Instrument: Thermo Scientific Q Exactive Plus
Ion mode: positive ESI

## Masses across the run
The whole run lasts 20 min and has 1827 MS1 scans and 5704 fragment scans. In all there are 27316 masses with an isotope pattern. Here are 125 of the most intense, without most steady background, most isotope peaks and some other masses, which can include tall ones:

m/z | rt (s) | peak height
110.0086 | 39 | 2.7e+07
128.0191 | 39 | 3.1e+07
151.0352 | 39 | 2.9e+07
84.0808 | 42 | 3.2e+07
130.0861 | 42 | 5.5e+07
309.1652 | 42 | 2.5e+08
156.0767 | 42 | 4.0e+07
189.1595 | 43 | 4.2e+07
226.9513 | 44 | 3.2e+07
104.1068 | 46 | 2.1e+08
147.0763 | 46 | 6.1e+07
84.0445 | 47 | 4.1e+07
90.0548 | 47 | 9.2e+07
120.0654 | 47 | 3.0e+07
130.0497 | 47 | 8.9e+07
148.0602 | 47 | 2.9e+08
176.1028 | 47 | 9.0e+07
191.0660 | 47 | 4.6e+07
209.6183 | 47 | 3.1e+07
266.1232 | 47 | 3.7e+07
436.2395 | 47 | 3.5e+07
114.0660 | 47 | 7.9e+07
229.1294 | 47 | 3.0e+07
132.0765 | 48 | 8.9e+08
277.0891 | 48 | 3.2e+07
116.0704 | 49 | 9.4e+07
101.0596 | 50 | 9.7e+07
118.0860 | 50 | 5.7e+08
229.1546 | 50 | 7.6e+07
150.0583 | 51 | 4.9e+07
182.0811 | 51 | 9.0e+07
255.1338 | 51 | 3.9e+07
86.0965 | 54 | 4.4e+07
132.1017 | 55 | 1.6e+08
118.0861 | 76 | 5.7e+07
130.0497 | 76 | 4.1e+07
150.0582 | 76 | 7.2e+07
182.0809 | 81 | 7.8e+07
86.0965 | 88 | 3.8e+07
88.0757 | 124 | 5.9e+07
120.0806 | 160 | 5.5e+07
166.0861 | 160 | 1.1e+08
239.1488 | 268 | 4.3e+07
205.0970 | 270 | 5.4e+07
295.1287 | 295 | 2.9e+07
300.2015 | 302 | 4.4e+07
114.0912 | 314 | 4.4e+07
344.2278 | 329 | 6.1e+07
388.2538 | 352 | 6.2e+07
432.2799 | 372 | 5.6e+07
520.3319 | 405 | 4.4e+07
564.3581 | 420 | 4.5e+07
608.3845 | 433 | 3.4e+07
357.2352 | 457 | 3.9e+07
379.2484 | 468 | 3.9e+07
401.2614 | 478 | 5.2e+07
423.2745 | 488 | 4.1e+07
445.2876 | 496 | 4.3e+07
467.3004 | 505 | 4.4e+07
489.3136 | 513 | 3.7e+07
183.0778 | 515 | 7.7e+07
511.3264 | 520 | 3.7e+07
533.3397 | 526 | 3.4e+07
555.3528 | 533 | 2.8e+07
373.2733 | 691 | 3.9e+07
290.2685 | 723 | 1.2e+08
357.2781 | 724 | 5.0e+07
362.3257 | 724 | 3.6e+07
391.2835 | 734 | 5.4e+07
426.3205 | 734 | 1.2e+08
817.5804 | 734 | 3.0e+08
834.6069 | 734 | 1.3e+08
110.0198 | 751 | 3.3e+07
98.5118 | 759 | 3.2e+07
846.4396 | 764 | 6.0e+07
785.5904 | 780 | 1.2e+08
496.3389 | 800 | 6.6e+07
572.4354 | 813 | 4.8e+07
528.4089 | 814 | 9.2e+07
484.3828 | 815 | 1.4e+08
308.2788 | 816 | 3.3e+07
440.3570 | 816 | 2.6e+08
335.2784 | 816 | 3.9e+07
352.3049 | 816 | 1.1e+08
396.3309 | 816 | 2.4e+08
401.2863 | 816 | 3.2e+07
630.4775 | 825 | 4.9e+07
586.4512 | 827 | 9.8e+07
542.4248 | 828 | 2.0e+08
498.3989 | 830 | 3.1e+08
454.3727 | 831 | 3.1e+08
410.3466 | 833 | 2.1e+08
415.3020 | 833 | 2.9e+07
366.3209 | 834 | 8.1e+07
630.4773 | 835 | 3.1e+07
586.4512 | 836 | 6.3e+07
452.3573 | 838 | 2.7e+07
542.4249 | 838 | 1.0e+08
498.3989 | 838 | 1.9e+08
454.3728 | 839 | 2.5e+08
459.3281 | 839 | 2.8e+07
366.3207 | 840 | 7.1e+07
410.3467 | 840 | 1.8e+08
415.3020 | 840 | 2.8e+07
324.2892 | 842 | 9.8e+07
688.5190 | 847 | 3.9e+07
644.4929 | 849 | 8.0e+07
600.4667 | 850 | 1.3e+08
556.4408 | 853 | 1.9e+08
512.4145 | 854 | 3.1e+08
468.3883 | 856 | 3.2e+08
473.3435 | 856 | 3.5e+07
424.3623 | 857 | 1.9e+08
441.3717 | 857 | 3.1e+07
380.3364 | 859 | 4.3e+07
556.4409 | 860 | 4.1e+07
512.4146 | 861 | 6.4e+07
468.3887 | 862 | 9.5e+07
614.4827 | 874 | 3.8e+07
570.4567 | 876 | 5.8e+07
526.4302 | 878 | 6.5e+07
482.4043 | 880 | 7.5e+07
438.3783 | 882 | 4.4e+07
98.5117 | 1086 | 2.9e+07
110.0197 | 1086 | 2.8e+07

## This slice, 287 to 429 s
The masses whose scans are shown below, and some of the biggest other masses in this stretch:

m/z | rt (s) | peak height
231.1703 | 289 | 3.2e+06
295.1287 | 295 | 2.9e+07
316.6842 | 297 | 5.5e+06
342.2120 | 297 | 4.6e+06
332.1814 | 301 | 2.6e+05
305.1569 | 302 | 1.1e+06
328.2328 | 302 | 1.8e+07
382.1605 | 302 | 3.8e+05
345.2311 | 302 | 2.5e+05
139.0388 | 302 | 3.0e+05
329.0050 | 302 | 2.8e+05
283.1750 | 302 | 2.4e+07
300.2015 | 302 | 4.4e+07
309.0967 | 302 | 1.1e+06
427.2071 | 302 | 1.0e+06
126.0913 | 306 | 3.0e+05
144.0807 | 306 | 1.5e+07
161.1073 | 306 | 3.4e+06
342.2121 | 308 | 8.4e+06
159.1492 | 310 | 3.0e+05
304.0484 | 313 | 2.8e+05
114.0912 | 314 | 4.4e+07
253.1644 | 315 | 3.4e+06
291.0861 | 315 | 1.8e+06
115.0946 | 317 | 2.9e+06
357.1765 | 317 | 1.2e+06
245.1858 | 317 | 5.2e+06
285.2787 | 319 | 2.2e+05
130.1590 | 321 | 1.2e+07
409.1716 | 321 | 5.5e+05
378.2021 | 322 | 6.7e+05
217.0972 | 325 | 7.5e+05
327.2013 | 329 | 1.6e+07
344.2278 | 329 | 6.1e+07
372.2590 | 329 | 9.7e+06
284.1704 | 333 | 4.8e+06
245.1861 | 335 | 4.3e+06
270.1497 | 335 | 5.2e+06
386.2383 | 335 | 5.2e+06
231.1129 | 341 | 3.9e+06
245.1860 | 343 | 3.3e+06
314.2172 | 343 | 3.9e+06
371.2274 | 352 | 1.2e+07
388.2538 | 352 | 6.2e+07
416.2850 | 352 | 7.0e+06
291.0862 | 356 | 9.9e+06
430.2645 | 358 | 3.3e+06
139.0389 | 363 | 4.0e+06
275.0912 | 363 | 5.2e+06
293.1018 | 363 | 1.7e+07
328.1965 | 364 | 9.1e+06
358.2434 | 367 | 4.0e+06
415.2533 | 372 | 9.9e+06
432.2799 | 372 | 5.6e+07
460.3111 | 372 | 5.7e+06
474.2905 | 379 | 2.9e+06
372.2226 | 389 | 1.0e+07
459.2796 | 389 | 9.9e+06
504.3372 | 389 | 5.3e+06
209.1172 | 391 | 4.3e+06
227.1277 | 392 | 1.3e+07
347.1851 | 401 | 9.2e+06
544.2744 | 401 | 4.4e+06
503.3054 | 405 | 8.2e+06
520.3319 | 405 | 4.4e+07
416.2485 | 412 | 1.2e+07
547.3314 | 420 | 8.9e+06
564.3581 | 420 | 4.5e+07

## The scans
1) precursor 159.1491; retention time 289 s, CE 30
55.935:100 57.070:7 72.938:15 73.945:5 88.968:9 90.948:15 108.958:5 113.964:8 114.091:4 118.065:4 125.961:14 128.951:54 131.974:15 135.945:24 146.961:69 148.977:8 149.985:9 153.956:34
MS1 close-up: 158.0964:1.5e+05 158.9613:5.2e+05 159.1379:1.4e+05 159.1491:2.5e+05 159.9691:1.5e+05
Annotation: Reads as inorganic or metal-containing ion. Estimated probability 0.80. The spectrum may be mixed.

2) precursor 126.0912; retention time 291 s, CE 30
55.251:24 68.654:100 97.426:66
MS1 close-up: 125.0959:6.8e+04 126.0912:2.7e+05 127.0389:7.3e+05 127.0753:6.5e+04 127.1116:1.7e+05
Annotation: Best ion formula, uncertain: C7H12NO+. This scan alone may not settle the call. Much of the strong signal is not assigned to this ion.

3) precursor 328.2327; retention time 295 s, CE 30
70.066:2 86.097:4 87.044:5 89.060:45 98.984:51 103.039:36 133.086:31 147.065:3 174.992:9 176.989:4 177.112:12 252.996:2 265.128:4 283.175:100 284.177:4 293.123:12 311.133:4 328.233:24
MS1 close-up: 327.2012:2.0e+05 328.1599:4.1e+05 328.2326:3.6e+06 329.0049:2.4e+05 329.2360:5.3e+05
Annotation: [M+NH4]+ of C14H30O7; best candidate, uncertain: CCOCCOCCOCCOCCOCCOCCO. This scan alone may not settle the call. Estimated probability 0.55.
Annotated peaks: m/z 87.044 C4H7O2+; m/z 89.060 C4H9O2+; m/z 103.039 C4H7O3+; m/z 177.112 C8H17O4+; m/z 283.175 C12H27O7+ (C2H7N lost); m/z 328.233 C14H34NO7+ precursor
Possible structures for C14H30O7 [M+NH4]+ (probability): CCOCCOCCOCCOCCOCCOCCO, p=55%; not listed, p=45%

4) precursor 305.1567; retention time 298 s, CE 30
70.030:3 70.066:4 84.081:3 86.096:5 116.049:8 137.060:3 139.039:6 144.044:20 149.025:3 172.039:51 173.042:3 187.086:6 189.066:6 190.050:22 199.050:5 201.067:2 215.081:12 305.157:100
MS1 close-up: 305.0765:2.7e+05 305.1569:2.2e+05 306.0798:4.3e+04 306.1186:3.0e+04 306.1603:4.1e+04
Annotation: [M+H]+ of C17H21NO4; probably fenoterol, CC(Cc1ccc(O)cc1)NCC(O)c1cc(O)cc(O)c1 or a near isomer. The selected precursor is its M+1 isotope peak. Estimated probability 0.81. The spectrum may be mixed.

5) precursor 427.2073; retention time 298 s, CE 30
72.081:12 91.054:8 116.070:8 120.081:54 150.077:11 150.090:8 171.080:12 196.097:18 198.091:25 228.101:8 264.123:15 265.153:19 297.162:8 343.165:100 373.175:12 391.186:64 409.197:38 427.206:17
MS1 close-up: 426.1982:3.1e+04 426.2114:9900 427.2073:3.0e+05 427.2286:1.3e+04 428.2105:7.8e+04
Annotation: Likely formula C20H30N2O8 ([M+H]+, ion C20H31N2O8+). Estimated probability 0.98.
Annotated peaks: m/z 72.081 C4H10N+; m/z 91.054 C7H7+; m/z 116.070 C5H10NO2+; m/z 120.081 C8H10N+; m/z 150.090 C9H12NO+; m/z 171.080 C12H11O+; m/z 196.097 C10H14NO3+; m/z 198.091 C13H12NO+; m/z 228.101 C14H14NO2+; m/z 264.123 C14H18NO4+; m/z 343.165 C19H23N2O4+; m/z 373.175 C20H25N2O5+ (3 H2O lost); m/z 391.186 C20H27N2O6+ (2 H2O lost); m/z 409.197 C20H29N2O7+ (H2O lost); m/z 427.206 C20H31N2O8+ precursor
Possible structures for C20H30N2O8 [M+H]+ (probability): CC(C)C(NC(=O)C(Cc1ccccc1)NCC(=O)C(O)C(O)C(O)CO)C(=O)O (in silico), p=13%; not listed, p=87%

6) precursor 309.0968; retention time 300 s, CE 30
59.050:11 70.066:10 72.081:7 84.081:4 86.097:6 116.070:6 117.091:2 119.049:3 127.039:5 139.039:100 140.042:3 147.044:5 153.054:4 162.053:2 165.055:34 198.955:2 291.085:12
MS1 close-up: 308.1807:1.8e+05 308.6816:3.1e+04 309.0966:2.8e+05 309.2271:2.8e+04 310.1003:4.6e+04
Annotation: Likely formula C15H16O7 ([M+H]+, ion C15H17O7+). Estimated probability 0.93.
Annotated peaks: m/z 59.050 C3H7O+; m/z 127.039 C6H7O3+; m/z 139.039 C7H7O3+; m/z 147.044 C9H7O2+; m/z 153.054 C8H9O3+; m/z 165.055 C9H9O3+; m/z 291.085 C15H15O6+ (H2O lost)

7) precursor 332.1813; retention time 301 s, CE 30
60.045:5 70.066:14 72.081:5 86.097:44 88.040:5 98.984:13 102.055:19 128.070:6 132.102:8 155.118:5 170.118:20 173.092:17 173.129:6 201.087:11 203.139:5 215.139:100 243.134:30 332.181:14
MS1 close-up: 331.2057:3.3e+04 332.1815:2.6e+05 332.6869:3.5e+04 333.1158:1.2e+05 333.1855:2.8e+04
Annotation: Likely formula C14H25N3O6 ([M+H]+, ion C14H26N3O6+). Estimated probability 0.93.
Annotated peaks: m/z 60.045 C2H6NO+; m/z 70.066 C4H8N+; m/z 72.081 C4H10N+; m/z 86.097 C5H12N+; m/z 88.040 C3H6NO2+; m/z 102.055 C4H8NO2+; m/z 128.070 C6H10NO2+; m/z 132.102 C6H14NO2+; m/z 155.118 C8H15N2O+; m/z 170.118 C9H16NO2+; m/z 173.092 C7H13N2O3+; m/z 173.129 C8H17N2O2+; m/z 201.087 C8H13N2O4+; m/z 203.139 C9H19N2O3+; m/z 215.139 C10H19N2O3+; m/z 243.134 C11H19N2O4+ (C3H7NO2 lost); m/z 332.181 C14H26N3O6+ precursor

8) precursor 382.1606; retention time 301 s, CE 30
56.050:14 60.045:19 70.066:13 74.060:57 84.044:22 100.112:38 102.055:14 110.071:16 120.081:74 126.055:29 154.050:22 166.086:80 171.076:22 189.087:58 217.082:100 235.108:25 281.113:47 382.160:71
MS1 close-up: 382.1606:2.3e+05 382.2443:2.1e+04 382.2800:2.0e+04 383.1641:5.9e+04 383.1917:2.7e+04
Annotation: Likely formula C17H23N3O7 ([M+H]+, ion C17H24N3O7+). Estimated probability 0.95.
Annotated peaks: m/z 56.050 C3H6N+; m/z 60.045 C2H6NO+; m/z 70.066 C4H8N+; m/z 74.060 C3H8NO+; m/z 84.044 C4H6NO+; m/z 100.112 C6H14N+; m/z 102.055 C4H8NO2+; m/z 110.071 C5H8N3+; m/z 120.081 C8H10N+; m/z 126.055 C6H8NO2+; m/z 154.050 C7H8NO3+; m/z 166.086 C9H12NO2+; m/z 171.076 C7H11N2O3+; m/z 189.087 C7H13N2O4+; m/z 217.082 C8H13N2O5+; m/z 235.108 C12H15N2O3+; m/z 281.113 C13H17N2O5+; m/z 382.160 C17H24N3O7+ precursor
Possible structures for C17H23N3O7 [M+H]+ (probability): Thr-Asp-Phe, CC(O)C(N)C(=O)NC(CC(=O)O)C(=O)NC(Cc1ccccc1)C(=O)O, p=11%; Asp-Thr-Phe, CC(O)C(NC(=O)C(N)CC(=O)O)C(=O)NC(Cc1ccccc1)C(=O)O, p=7%; Glu-Ser-Phe, NC(CCC(=O)O)C(=O)NC(CO)C(=O)NC(Cc1ccccc1)C(=O)O, p=3%; not listed, p=79%

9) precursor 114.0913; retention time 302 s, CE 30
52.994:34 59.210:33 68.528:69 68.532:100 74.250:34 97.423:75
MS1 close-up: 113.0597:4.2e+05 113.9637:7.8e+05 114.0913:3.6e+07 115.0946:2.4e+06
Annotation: Best ion formula, uncertain: C6H12NO+. This scan alone may not settle the call. Much of the strong signal is not assigned to this ion.

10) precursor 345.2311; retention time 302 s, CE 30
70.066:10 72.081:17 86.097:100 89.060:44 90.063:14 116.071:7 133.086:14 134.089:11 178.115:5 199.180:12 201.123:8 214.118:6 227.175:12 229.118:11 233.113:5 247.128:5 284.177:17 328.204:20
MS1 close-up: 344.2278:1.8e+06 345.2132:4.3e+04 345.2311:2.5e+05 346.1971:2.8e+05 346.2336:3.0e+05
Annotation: Composition C14H34NO8+; not identified further. The selected precursor is its M+1 isotope peak. Estimated probability 0.98.

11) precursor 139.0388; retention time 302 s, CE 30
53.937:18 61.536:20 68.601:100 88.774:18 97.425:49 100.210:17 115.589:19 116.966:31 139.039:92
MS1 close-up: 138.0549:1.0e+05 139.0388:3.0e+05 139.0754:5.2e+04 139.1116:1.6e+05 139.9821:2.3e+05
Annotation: Best ion formula, uncertain: C7H7O3+. This scan alone may not settle the call. Much of the strong signal is not assigned to this ion.

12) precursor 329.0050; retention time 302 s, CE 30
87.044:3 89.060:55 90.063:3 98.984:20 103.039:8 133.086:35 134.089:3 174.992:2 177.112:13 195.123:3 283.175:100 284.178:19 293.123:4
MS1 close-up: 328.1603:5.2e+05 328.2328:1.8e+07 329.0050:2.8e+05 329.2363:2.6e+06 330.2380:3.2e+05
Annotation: Best ion formula, uncertain: C9H19Cl3O4P+. The selected precursor is its M+2 isotope peak. The spectrum may be mixed.

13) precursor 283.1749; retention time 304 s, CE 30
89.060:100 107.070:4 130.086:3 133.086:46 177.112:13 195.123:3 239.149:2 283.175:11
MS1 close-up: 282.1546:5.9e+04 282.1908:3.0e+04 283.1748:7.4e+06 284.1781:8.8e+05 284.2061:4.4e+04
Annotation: Elutes with scan 3, whose fragments include this mass, so it may be a piece broken off in the ion source. Without that clue: C12H26O7, seen as [M+H]+. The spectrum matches Hexaethylene glycol, C(O)COCCOCCOCCOCCOCCO (MSI level 2).
Annotated peaks: m/z 89.060 C4H9O2+ (*CCOCCO); m/z 177.112 C8H17O4+ (*CCOCCOCCOCCO); m/z 195.123 C8H19O5+ (*OCCOCCOCCOCCO); m/z 239.149 C10H23O6+ (C2H4O lost); m/z 283.175 C12H27O7+ precursor

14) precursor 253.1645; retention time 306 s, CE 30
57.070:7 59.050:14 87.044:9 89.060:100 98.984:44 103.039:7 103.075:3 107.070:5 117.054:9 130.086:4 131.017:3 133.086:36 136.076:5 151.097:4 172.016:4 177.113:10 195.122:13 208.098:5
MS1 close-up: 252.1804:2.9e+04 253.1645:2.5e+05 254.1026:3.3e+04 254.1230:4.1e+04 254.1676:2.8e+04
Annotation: Likely formula C11H24O6 ([M+H]+, ion C11H25O6+). Estimated probability 0.98. Class: Organooxygen compounds.
Annotated peaks: m/z 57.070 C4H9+; m/z 59.050 C3H7O+; m/z 87.044 C4H7O2+; m/z 89.060 C4H9O2+; m/z 103.039 C4H7O3+; m/z 107.070 C4H11O3+; m/z 117.054 C5H9O3+; m/z 151.097 C6H15O4+; m/z 177.113 C8H17O4+ (C3H8O2 lost); m/z 195.122 C8H19O5+ (C3H6O lost)

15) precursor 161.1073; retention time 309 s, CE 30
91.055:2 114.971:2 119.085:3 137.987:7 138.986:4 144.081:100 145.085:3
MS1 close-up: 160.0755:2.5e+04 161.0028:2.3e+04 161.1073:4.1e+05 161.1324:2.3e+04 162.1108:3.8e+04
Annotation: Likely formula C10H12N2 ([M+H]+, ion C10H13N2+). Estimated probability 0.95.
Annotated peaks: m/z 144.081 C10H10N+ (NH3 lost)
Possible structures for C10H12N2 [M+H]+ (probability): Tryptamine, NCCc1c[nH]c2ccccc12, p=47%; not listed, p=53%

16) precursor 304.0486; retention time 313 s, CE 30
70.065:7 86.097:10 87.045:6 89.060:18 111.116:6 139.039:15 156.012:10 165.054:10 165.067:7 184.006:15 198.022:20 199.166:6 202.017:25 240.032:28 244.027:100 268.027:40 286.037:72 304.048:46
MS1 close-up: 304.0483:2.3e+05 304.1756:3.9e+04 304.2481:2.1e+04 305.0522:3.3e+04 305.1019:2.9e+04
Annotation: Likely formula C11H13NO7S ([M+H]+, ion C11H14NO7S+). Estimated probability 0.73.
Annotated peaks: m/z 70.065 C4H8N+; m/z 87.045 C4H7O2+; m/z 89.060 C4H9O2+; m/z 139.039 C7H7O3+; m/z 165.054 C9H9O3+; m/z 184.006 C7H6NO3S+; m/z 198.022 C8H8NO3S+; m/z 202.017 C7H8NO4S+; m/z 240.032 C10H10NO4S+ (CH2O2 + H2O lost); m/z 244.027 C9H10NO5S+ (C2H4O2 lost); m/z 268.027 C11H10NO5S+ (2 H2O lost); m/z 286.037 C11H12NO6S+ (H2O lost); m/z 304.048 C11H14NO7S+ precursor

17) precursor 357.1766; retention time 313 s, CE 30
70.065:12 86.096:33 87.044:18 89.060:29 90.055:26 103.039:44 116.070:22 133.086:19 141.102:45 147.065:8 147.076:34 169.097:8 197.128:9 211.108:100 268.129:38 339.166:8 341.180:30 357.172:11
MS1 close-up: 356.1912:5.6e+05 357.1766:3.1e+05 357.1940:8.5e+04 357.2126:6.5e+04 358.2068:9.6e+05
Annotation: Likely formula C15H24N4O6 ([M+H]+, ion C15H25N4O6+). Estimated probability 0.97.
Annotated peaks: m/z 70.065 C4H8N+; m/z 86.096 C5H12N+; m/z 87.044 C4H7O2+; m/z 89.060 C4H9O2+; m/z 90.055 C3H8NO2+; m/z 103.039 C4H7O3+; m/z 116.070 C5H10NO2+; m/z 141.102 C7H13N2O+; m/z 147.065 C6H11O4+; m/z 147.076 C5H11N2O3+; m/z 169.097 C8H13N2O2+; m/z 197.128 C10H17N2O2+; m/z 211.108 C10H15N2O3+; m/z 268.129 C12H18N3O4+ (C3H7NO2 lost); m/z 339.166 C15H23N4O5+ (H2O lost)

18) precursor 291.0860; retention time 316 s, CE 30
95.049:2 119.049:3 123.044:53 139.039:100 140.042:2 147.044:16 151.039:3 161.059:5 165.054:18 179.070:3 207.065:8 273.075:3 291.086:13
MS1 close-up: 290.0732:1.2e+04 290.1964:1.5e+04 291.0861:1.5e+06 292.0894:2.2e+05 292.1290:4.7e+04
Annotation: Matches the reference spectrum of epicatechin. Formula C15H14O6, ion [M+H]+, structure Oc1cc(O)c2c(c1)OC(c1ccc(O)c(O)c1)C(O)C2. The spectrum does not separate it from 3`,4,4`,5,7-Pentahydroxyflavan (Oc1cc(O)c2c(c1)OC(c1ccc(O)c(O)c1)CC2O).
Annotated peaks: m/z 95.049 C6H7O+; m/z 119.049 C8H7O+; m/z 123.044 C7H7O2+; m/z 139.039 C7H7O3+; m/z 147.044 C9H7O2+; m/z 151.039 C8H7O3+; m/z 161.059 C10H9O2+; m/z 165.054 C9H9O3+; m/z 179.070 C10H11O3+; m/z 207.065 C11H11O4+ (C4H4O2 lost); m/z 273.075 C15H13O5+ (H2O lost); m/z 291.086 C15H15O6+ precursor

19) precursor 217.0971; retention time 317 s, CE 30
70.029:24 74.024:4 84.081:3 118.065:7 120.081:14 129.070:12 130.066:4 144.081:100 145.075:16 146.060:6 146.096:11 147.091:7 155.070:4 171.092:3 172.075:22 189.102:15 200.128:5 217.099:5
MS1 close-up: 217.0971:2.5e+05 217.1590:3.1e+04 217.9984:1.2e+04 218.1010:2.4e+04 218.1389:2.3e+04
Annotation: Composition C12H13N2O2+; not identified further. Estimated probability 0.92. Class: Carboxylic acids and derivatives.
Annotated peaks: m/z 70.029 C3H4NO+; m/z 118.065 C8H8N+ (C4H5NO2 lost); m/z 120.081 C8H10N+ (C4H3NO2 lost); m/z 129.070 C10H9+ (C2H4N2O2 lost); m/z 130.066 C9H8N+ (C3H5NO2 lost); m/z 144.081 C10H10N+ (C2H3NO2 lost); m/z 145.075 C9H9N2+ (C3H4O2 lost); m/z 146.060 C9H8NO+ (C3H5NO lost); m/z 146.096 C10H12N+ (C2HNO2 lost); m/z 147.091 C9H11N2+ (C3H2O2 lost); m/z 172.075 C11H10NO+ (CH3NO lost); m/z 189.102 C11H13N2O+ (CO lost); m/z 217.099 C12H13N2O2+ precursor

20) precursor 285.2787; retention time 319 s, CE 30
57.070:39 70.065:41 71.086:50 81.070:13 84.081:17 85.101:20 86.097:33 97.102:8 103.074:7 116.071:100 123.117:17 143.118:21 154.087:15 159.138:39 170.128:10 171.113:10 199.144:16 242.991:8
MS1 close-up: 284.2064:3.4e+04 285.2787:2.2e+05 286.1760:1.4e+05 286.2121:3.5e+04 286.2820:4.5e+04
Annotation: By mass alone: 159.138 C9H19O2+, 85.101 C6H13+, 84.081 C5H10N+, 81.070 C6H9+, 71.086 C5H11+, 70.065 C4H8N+, 57.070 C4H9+.

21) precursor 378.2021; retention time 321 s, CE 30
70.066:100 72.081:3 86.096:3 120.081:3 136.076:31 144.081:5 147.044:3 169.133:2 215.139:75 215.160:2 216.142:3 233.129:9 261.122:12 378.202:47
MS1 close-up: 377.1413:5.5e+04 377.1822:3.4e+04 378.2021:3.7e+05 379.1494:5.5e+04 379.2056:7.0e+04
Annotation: [M+H]+ of C19H27N3O5; a weak lead is Tyr-Pro-Val, CC(C)C(NC(=O)C1CCCN1C(=O)C(N)Cc1ccc(O)cc1)C(=O)O or something close to it. Estimated probability 0.70. Class: Carboxylic acids and derivatives.
Annotated peaks: m/z 70.066 C4H8N+; m/z 136.076 C8H10NO+; m/z 144.081 C10H10N+; m/z 215.139 C10H19N2O3+; m/z 233.129 C13H17N2O2+; m/z 261.122 C14H17N2O3+; m/z 378.202 C19H28N3O5+ precursor

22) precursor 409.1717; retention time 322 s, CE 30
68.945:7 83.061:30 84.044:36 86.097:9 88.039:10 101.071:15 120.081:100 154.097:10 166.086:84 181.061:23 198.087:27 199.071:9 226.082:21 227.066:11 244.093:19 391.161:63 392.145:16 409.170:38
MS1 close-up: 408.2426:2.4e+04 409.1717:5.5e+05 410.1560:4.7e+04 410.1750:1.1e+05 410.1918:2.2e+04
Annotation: [M+H]+ of C18H24N4O7; a weak lead is Gln-Asp-Phe, NC(=O)CCC(N)C(=O)NC(CC(=O)O)C(=O)NC(Cc1ccccc1)C(=O)O or something close to it. Estimated probability 0.63.
Annotated peaks: m/z 83.061 C4H7N2+; m/z 84.044 C4H6NO+; m/z 86.097 C5H12N+; m/z 88.039 C3H6NO2+; m/z 101.071 C4H9N2O+; m/z 120.081 C8H10N+; m/z 154.097 C7H12N3O+; m/z 166.086 C9H12NO2+; m/z 181.061 C8H9N2O3+; m/z 198.087 C8H12N3O3+; m/z 199.071 C8H11N2O4+; m/z 226.082 C9H12N3O4+; m/z 227.066 C9H11N2O5+; m/z 244.093 C9H14N3O5+; m/z 391.161 C18H23N4O6+ (H2O lost); m/z 392.145 C18H22N3O7+ (NH3 lost); m/z 409.170 C18H25N4O7+ precursor

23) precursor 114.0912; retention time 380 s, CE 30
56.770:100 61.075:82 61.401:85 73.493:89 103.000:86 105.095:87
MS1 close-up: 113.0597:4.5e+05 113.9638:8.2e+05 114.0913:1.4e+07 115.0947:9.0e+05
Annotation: Best ion formula, uncertain: C6H12NO+. Much of the strong signal is not assigned to this ion.

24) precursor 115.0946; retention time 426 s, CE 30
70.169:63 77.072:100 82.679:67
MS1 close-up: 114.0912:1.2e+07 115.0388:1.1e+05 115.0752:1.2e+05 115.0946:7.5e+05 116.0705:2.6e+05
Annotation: Best ion formula, uncertain: C6H12NO+. The selected precursor is its M+1 isotope peak.

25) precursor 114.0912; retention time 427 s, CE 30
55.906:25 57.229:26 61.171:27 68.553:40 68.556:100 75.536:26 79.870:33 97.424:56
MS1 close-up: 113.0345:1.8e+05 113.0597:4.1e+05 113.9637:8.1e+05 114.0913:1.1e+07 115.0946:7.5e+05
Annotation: Best ion formula, uncertain: C6H12NO+. This scan alone may not settle the call. Much of the strong signal is not assigned to this ion.

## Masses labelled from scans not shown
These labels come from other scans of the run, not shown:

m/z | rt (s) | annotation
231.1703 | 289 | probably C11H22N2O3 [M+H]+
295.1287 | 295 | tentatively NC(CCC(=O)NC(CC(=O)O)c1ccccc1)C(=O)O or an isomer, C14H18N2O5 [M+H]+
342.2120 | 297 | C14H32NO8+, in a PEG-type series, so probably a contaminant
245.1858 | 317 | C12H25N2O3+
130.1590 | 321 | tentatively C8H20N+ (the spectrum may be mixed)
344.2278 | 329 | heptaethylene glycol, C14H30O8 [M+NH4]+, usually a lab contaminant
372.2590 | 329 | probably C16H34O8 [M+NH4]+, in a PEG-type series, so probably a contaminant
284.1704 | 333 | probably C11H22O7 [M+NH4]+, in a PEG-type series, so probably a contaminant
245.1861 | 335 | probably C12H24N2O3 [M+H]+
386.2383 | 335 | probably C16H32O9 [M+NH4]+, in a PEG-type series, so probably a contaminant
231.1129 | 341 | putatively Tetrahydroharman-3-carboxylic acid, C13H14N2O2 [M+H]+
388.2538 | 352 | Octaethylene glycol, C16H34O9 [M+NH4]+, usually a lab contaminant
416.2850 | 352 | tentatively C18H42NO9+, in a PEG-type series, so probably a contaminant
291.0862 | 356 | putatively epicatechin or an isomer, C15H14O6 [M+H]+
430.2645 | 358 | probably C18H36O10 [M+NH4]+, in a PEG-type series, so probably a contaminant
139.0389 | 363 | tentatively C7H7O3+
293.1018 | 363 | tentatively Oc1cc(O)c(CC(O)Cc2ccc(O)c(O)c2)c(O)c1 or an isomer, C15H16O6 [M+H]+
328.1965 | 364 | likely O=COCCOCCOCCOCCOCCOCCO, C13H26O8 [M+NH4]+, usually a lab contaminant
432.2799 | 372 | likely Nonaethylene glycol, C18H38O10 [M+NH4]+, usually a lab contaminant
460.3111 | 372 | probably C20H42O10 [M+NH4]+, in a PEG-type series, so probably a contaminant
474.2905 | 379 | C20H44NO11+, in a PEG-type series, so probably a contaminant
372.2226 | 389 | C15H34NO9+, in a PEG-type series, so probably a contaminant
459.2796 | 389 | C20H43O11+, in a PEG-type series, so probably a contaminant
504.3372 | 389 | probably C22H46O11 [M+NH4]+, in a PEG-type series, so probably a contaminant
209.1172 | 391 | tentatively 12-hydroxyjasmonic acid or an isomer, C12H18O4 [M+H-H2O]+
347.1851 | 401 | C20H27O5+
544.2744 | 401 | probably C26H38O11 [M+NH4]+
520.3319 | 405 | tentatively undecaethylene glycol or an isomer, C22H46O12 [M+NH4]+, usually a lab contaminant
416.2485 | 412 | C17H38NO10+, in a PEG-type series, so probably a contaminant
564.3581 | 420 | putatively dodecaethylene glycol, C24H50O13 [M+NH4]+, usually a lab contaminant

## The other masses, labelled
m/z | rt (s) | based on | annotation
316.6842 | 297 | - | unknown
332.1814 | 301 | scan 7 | probably C14H25N3O6 [M+H]+
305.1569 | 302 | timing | probably [M+Na]+ of the molecule that gives 283.1750 (putatively Hexaethylene glycol), usually a lab contaminant
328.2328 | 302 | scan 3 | tentatively CCOCCOCCOCCOCCOCCOCCO, C14H30O7 [M+NH4]+, usually a lab contaminant
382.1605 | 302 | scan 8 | probably C17H23N3O7 [M+H]+
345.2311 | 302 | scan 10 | perhaps an isotope peak of C14H34NO8+
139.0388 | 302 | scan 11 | tentatively C7H7O3+ (the spectrum may be mixed)
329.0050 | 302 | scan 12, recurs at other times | perhaps an isotope peak of C9H19Cl3O4P+ (perhaps background, or a peak's tail)
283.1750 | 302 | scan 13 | putatively Hexaethylene glycol, C12H26O7 [M+H]+, usually a lab contaminant
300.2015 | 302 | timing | probably [M+NH4]+ of the molecule that gives 283.1750 (putatively Hexaethylene glycol), usually a lab contaminant
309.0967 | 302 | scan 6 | probably C15H16O7 [M+H]+
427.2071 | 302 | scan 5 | probably C20H30N2O8 [M+H]+
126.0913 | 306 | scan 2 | tentatively C7H12NO+ (the spectrum may be mixed)
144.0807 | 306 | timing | probably [M+H-NH3]+ of the molecule that gives 161.1073 (C10H12N2)
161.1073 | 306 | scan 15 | probably C10H12N2 [M+H]+
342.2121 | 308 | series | likely an ethoxylated polymer, in a series with steps of C2H4O
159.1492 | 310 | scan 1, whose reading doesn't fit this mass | unknown
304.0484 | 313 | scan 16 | probably C11H13NO7S [M+H]+
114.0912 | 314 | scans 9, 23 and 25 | tentatively C6H12NO+ (the spectrum may be mixed)
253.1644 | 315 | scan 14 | probably C11H24O6 [M+H]+
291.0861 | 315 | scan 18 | putatively epicatechin or an isomer, C15H14O6 [M+H]+
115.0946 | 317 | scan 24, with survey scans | probably an isotope peak of 114.0912
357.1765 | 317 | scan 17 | probably C15H24N4O6 [M+H]+
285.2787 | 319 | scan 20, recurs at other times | unknown (perhaps background, or a peak's tail)
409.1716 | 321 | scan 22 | tentatively Gln-Asp-Phe or an isomer, C18H24N4O7 [M+H]+
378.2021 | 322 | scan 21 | tentatively Tyr-Pro-Val or an isomer, C19H27N3O5 [M+H]+
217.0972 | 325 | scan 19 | C12H13N2O2+
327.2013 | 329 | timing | probably [M+H]+ of the molecule that gives 344.2278 (heptaethylene glycol), usually a lab contaminant
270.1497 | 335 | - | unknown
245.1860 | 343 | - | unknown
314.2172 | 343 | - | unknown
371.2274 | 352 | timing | probably [M+H]+ of the molecule that gives 388.2538 (Octaethylene glycol), usually a lab contaminant
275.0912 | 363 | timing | probably [M+H-H2O]+ of the molecule that gives 293.1018 (tentatively Oc1cc(O)c(CC(O)Cc2ccc(O)c(O)c2)c(O)c1 or an isomer)
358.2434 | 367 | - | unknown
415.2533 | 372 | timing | probably [M+H]+ of the molecule that gives 432.2799 (likely Nonaethylene glycol), usually a lab contaminant
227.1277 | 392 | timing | probably [M+H]+ of the molecule that gives 209.1172 (tentatively 12-hydroxyjasmonic acid or an isomer)
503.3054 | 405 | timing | probably [M+H]+ of the molecule that gives 520.3319 (tentatively undecaethylene glycol or an isomer), usually a lab contaminant
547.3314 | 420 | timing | probably [M+H]+ of the molecule that gives 564.3581 (putatively dodecaethylene glycol), usually a lab contaminant

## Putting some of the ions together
- At 302 s, 3 masses probably come from one molecule, putatively Hexaethylene glycol (C12H26O7), usually a lab contaminant: 283.1750 [M+H]+, 305.1569 [M+Na]+ and 300.2015 [M+NH4]+.
- At 306 s, 2 masses probably come from one molecule, C10H12N2: 161.1073 [M+H]+ and 144.0807 [M+H-NH3]+.
- At 329 s, 2 masses probably come from one molecule, heptaethylene glycol (C14H30O8), usually a lab contaminant: 344.2278 [M+NH4]+ and 327.2013 [M+H]+.
- At 352 s, 2 masses probably come from one molecule, Octaethylene glycol (C16H34O9), usually a lab contaminant: 388.2538 [M+NH4]+ and 371.2274 [M+H]+.
- At 363 s, 2 masses probably come from one molecule, tentatively Oc1cc(O)c(CC(O)Cc2ccc(O)c(O)c2)c(O)c1 or an isomer (C15H16O6): 293.1018 [M+H]+ and 275.0912 [M+H-H2O]+.
- At 372 s, 2 masses probably come from one molecule, likely Nonaethylene glycol (C18H38O10), usually a lab contaminant: 432.2799 [M+NH4]+ and 415.2533 [M+H]+.
- At 391 s, 2 masses probably come from one molecule, tentatively 12-hydroxyjasmonic acid or an isomer (C12H18O4): 209.1172 [M+H-H2O]+ and 227.1277 [M+H]+.
- At 405 s, 2 masses probably come from one molecule, tentatively undecaethylene glycol or an isomer (C22H46O12), usually a lab contaminant: 520.3319 [M+NH4]+ and 503.3054 [M+H]+.
- At 420 s, 2 masses probably come from one molecule, putatively dodecaethylene glycol (C24H50O13), usually a lab contaminant: 564.3581 [M+NH4]+ and 547.3314 [M+H]+.